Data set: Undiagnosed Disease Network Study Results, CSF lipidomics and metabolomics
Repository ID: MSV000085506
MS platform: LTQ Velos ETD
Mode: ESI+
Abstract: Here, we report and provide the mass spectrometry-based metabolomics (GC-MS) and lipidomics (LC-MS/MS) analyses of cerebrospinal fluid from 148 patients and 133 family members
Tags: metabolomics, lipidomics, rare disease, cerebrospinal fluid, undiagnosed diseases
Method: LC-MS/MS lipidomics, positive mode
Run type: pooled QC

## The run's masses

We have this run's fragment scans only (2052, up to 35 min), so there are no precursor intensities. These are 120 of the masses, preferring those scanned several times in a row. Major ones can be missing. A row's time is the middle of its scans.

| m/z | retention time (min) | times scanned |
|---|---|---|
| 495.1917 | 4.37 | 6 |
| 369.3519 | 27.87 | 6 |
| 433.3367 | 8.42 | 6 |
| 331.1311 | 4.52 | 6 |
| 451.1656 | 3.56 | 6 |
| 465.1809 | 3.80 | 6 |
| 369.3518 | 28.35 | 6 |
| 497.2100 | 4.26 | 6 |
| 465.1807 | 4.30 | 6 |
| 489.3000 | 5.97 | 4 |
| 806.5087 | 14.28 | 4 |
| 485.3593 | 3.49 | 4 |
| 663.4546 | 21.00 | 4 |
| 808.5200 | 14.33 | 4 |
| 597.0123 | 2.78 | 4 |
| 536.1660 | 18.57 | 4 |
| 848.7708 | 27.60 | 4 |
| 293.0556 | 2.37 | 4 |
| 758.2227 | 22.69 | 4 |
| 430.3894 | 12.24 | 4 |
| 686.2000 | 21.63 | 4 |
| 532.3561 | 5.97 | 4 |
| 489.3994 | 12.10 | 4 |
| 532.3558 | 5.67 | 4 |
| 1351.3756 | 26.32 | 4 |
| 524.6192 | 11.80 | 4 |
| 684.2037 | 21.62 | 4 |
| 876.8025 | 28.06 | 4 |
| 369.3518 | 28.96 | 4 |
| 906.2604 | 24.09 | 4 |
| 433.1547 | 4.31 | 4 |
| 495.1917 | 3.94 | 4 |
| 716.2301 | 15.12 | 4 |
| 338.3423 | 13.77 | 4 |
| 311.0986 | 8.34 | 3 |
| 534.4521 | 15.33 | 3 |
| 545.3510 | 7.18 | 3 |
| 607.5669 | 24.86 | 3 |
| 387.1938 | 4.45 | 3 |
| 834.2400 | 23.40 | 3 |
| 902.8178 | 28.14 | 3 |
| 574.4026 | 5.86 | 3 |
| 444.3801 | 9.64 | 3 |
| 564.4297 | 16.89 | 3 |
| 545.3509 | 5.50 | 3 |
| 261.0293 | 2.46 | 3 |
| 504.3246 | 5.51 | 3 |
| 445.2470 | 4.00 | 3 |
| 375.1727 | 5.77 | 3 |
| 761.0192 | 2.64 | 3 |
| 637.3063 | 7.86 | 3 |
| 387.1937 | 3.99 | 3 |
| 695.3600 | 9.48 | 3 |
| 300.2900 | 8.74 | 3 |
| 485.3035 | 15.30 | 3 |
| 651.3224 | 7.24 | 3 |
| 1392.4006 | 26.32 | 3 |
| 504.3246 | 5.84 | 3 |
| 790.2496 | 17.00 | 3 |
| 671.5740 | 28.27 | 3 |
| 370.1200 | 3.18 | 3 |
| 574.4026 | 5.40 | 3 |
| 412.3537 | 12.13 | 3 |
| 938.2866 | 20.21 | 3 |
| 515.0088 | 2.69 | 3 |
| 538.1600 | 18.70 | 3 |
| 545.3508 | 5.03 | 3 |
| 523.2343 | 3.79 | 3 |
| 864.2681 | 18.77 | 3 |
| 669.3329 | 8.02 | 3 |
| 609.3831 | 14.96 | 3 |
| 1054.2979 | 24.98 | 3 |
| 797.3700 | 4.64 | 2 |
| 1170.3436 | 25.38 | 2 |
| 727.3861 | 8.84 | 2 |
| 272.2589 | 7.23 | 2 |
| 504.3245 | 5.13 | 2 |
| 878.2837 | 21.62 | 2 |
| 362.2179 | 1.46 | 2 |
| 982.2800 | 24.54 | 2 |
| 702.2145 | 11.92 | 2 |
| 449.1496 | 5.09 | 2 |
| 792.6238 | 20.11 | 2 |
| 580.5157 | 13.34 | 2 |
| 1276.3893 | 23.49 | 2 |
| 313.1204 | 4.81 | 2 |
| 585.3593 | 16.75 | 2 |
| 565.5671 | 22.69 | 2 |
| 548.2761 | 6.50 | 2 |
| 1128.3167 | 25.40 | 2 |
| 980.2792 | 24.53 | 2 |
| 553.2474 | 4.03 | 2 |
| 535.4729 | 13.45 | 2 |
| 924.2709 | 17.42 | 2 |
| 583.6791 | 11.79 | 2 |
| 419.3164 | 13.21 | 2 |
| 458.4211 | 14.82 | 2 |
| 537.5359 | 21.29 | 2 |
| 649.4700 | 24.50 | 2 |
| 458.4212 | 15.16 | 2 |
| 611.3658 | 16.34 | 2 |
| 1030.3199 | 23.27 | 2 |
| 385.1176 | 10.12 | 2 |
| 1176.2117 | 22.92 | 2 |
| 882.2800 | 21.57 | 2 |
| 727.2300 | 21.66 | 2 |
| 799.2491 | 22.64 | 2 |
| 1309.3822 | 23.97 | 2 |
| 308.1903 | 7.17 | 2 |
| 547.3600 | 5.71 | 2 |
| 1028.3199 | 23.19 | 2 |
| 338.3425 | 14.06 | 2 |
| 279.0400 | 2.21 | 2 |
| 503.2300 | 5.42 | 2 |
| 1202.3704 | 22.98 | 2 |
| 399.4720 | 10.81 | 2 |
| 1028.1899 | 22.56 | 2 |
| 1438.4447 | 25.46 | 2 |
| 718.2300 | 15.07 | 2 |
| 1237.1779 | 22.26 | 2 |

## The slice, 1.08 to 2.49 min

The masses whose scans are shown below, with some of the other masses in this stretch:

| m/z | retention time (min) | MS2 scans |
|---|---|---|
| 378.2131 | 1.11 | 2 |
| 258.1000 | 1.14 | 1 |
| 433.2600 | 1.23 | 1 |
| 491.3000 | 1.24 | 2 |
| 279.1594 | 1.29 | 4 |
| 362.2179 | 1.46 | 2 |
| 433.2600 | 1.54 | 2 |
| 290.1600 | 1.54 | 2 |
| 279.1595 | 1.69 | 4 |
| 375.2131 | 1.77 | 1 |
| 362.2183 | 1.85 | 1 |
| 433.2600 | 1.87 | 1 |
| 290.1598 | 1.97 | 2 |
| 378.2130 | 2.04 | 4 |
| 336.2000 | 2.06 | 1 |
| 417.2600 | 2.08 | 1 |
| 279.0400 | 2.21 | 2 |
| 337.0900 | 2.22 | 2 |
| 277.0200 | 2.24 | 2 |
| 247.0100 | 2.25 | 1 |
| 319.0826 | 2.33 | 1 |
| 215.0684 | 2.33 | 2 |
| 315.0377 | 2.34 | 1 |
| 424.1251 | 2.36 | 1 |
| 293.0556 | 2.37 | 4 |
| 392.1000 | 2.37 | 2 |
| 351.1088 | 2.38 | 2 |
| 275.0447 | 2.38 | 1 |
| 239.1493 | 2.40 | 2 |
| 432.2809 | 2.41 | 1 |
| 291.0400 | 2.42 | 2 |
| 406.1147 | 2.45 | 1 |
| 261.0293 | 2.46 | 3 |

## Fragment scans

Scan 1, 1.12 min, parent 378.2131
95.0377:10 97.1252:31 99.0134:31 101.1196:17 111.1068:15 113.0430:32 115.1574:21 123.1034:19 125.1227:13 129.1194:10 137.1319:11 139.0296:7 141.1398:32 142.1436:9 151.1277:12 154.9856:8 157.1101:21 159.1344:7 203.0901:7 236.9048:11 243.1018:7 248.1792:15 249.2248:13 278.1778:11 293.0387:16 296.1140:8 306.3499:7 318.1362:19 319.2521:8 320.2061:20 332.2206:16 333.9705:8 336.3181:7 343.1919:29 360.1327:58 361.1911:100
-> Tentative composition C17H32NO8+. This scan alone may not settle the call.

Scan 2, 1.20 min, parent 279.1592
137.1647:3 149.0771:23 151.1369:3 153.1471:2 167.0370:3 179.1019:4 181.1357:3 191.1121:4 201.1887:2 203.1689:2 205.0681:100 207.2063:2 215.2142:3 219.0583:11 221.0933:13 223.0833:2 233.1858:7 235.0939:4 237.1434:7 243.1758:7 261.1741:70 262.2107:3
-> Ion formula C16H23O4+; adduct and structure open. This scan alone may not settle the call. Much of the strong signal is not assigned to this ion.

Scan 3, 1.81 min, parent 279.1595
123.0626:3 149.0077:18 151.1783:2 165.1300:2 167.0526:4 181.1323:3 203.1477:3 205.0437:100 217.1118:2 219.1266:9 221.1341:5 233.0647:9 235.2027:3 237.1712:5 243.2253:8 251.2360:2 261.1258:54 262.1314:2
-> Ion formula C16H23O4+; adduct and structure open. This scan alone may not settle the call. Much of the strong signal is not assigned to this ion.

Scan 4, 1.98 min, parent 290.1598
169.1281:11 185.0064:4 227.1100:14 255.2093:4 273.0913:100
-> Ion formula C13H24NO6+; adduct and structure open. This scan alone may not settle the call. Much of the strong signal is not assigned to this ion.

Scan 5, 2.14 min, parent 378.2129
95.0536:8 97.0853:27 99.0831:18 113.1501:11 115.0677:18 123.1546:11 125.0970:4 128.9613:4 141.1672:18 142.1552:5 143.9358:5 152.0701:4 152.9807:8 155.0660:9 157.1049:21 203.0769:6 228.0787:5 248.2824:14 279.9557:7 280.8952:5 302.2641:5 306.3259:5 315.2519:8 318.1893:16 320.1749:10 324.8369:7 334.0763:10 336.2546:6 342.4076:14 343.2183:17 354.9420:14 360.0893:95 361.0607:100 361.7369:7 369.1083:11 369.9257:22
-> Tentative composition C17H32NO8+. This scan alone may not settle the call. Much of the strong signal is not assigned to this ion.

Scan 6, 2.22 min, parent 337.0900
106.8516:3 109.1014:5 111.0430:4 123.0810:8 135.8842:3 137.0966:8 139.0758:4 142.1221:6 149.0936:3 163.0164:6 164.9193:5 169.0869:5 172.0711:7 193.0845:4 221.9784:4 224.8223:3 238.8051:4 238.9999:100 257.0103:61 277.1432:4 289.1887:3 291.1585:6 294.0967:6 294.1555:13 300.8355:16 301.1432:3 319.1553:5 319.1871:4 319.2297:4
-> By mass alone: 137.0966 C9H13O+, 123.0810 C8H11O+.

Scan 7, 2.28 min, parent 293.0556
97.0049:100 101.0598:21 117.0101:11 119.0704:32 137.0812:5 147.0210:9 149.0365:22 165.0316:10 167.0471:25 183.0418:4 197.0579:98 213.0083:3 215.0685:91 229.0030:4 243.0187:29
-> By mass alone: 119.0704 C5H11O3+, 101.0598 C5H9O2+. Ranked ion formulas (unconfirmed): C7H19O8P2+ 0.44.

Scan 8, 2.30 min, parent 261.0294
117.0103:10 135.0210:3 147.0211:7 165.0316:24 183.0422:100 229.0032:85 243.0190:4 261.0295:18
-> Reads as metal adduct ion. Confidence 0.72.

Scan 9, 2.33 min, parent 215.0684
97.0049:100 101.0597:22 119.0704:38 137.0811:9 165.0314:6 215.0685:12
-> Tentative composition C6H16O6P+. Confidence 0.68. Class: Organic phosphonic acids and derivatives.
Fragment ions:
  m/z 97.0049 CH6O3P+ (C5H10O3 lost)
  m/z 101.0597 C5H9O2+
  m/z 119.0704 C5H11O3+ (CH5O3P lost)
  m/z 165.0314 C5H10O4P+
  m/z 215.0685 C6H16O6P+ (precursor)

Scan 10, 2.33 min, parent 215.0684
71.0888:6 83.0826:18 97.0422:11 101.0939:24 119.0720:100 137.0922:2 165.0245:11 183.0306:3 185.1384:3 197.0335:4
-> Tentative composition C11H12NaO3+. This scan alone may not settle the call. Much of the strong signal is not assigned to this ion.

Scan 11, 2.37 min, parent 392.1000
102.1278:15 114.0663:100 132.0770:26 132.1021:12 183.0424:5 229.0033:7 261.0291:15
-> By mass alone: 132.1021 C6H14NO2+, 114.0663 C4H8N3O+, 102.1278 C6H16N+. Ranked ion formulas (unconfirmed): C14H19N5NaO5S+ 0.22.

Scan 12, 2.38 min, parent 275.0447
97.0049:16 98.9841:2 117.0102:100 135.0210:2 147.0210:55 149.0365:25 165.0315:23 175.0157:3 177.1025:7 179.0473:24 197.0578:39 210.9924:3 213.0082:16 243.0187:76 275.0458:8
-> Likely calcium adduct ion: CaC10H14NO4Na+. Confidence 0.61.

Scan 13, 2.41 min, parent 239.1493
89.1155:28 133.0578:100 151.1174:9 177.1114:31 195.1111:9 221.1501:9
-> Ion formula C10H23O6+; adduct and structure open. This scan alone may not settle the call. Much of the strong signal is not assigned to this ion.

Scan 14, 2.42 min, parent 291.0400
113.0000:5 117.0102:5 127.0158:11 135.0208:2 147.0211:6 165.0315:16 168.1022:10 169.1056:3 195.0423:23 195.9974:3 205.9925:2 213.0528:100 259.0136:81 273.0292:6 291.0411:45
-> Reads as metal adduct ion. Confidence 0.50.

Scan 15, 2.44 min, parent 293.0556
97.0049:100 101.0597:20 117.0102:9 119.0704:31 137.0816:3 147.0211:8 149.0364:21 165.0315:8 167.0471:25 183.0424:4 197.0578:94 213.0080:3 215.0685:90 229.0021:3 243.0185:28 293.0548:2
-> By mass alone: 119.0704 C5H11O3+, 101.0597 C5H9O2+. Ranked ion formulas (unconfirmed): C7H19O8P2+ 0.47.

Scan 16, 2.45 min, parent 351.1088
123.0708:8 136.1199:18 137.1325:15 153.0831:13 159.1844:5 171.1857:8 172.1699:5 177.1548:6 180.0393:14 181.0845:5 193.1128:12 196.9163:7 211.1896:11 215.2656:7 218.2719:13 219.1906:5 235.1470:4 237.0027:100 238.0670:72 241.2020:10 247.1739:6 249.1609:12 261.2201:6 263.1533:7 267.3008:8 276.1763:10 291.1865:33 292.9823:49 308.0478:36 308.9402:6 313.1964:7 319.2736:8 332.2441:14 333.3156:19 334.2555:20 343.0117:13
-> By mass alone: 137.1325 C10H17+.

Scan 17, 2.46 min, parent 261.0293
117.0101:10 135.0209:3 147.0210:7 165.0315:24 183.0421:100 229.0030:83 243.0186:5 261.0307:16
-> Reads as metal adduct ion. Confidence 0.72.

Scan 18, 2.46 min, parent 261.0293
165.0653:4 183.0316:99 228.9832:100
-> Reads as metal adduct ion. This scan alone may not settle the call. Confidence 0.71.

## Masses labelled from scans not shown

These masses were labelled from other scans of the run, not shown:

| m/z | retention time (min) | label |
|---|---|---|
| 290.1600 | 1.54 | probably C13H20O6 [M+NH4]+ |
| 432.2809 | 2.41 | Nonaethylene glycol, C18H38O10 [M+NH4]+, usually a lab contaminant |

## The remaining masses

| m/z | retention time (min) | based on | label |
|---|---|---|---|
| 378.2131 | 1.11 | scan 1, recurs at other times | tentatively C17H32NO8+ (perhaps background, or a peak's tail) |
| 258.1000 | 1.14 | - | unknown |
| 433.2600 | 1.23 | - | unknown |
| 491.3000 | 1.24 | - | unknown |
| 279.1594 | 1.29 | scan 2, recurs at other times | probably C16H23O4+ (the spectrum may be mixed) (perhaps background, or a peak's tail) |
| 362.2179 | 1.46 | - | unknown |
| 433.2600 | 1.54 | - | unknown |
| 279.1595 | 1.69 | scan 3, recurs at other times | probably C16H23O4+ (the spectrum may be mixed) (perhaps background, or a peak's tail) |
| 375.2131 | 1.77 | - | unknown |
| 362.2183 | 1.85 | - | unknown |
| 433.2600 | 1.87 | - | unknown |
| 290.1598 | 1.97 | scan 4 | probably C13H24NO6+ (the spectrum may be mixed) |
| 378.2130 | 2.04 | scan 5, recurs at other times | tentatively C17H32NO8+ (the spectrum may be mixed) (perhaps background, or a peak's tail) |
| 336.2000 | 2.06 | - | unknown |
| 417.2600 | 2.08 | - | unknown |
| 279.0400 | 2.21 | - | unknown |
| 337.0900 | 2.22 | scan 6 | unknown |
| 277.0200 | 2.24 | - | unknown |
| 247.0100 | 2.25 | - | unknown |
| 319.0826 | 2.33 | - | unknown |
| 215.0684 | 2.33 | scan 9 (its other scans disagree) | tentatively C6H16O6P+ |
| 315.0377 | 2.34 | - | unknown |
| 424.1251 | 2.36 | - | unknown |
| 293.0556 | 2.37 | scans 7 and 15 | unknown |
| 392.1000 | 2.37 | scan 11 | unknown |
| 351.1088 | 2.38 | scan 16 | unknown |
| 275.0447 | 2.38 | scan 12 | probably a calcium adduct ion |
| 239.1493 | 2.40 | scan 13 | probably C10H23O6+ (the spectrum may be mixed) |
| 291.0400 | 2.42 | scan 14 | probably a metal adduct ion |
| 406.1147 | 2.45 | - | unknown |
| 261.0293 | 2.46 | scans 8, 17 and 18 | probably a metal adduct ion |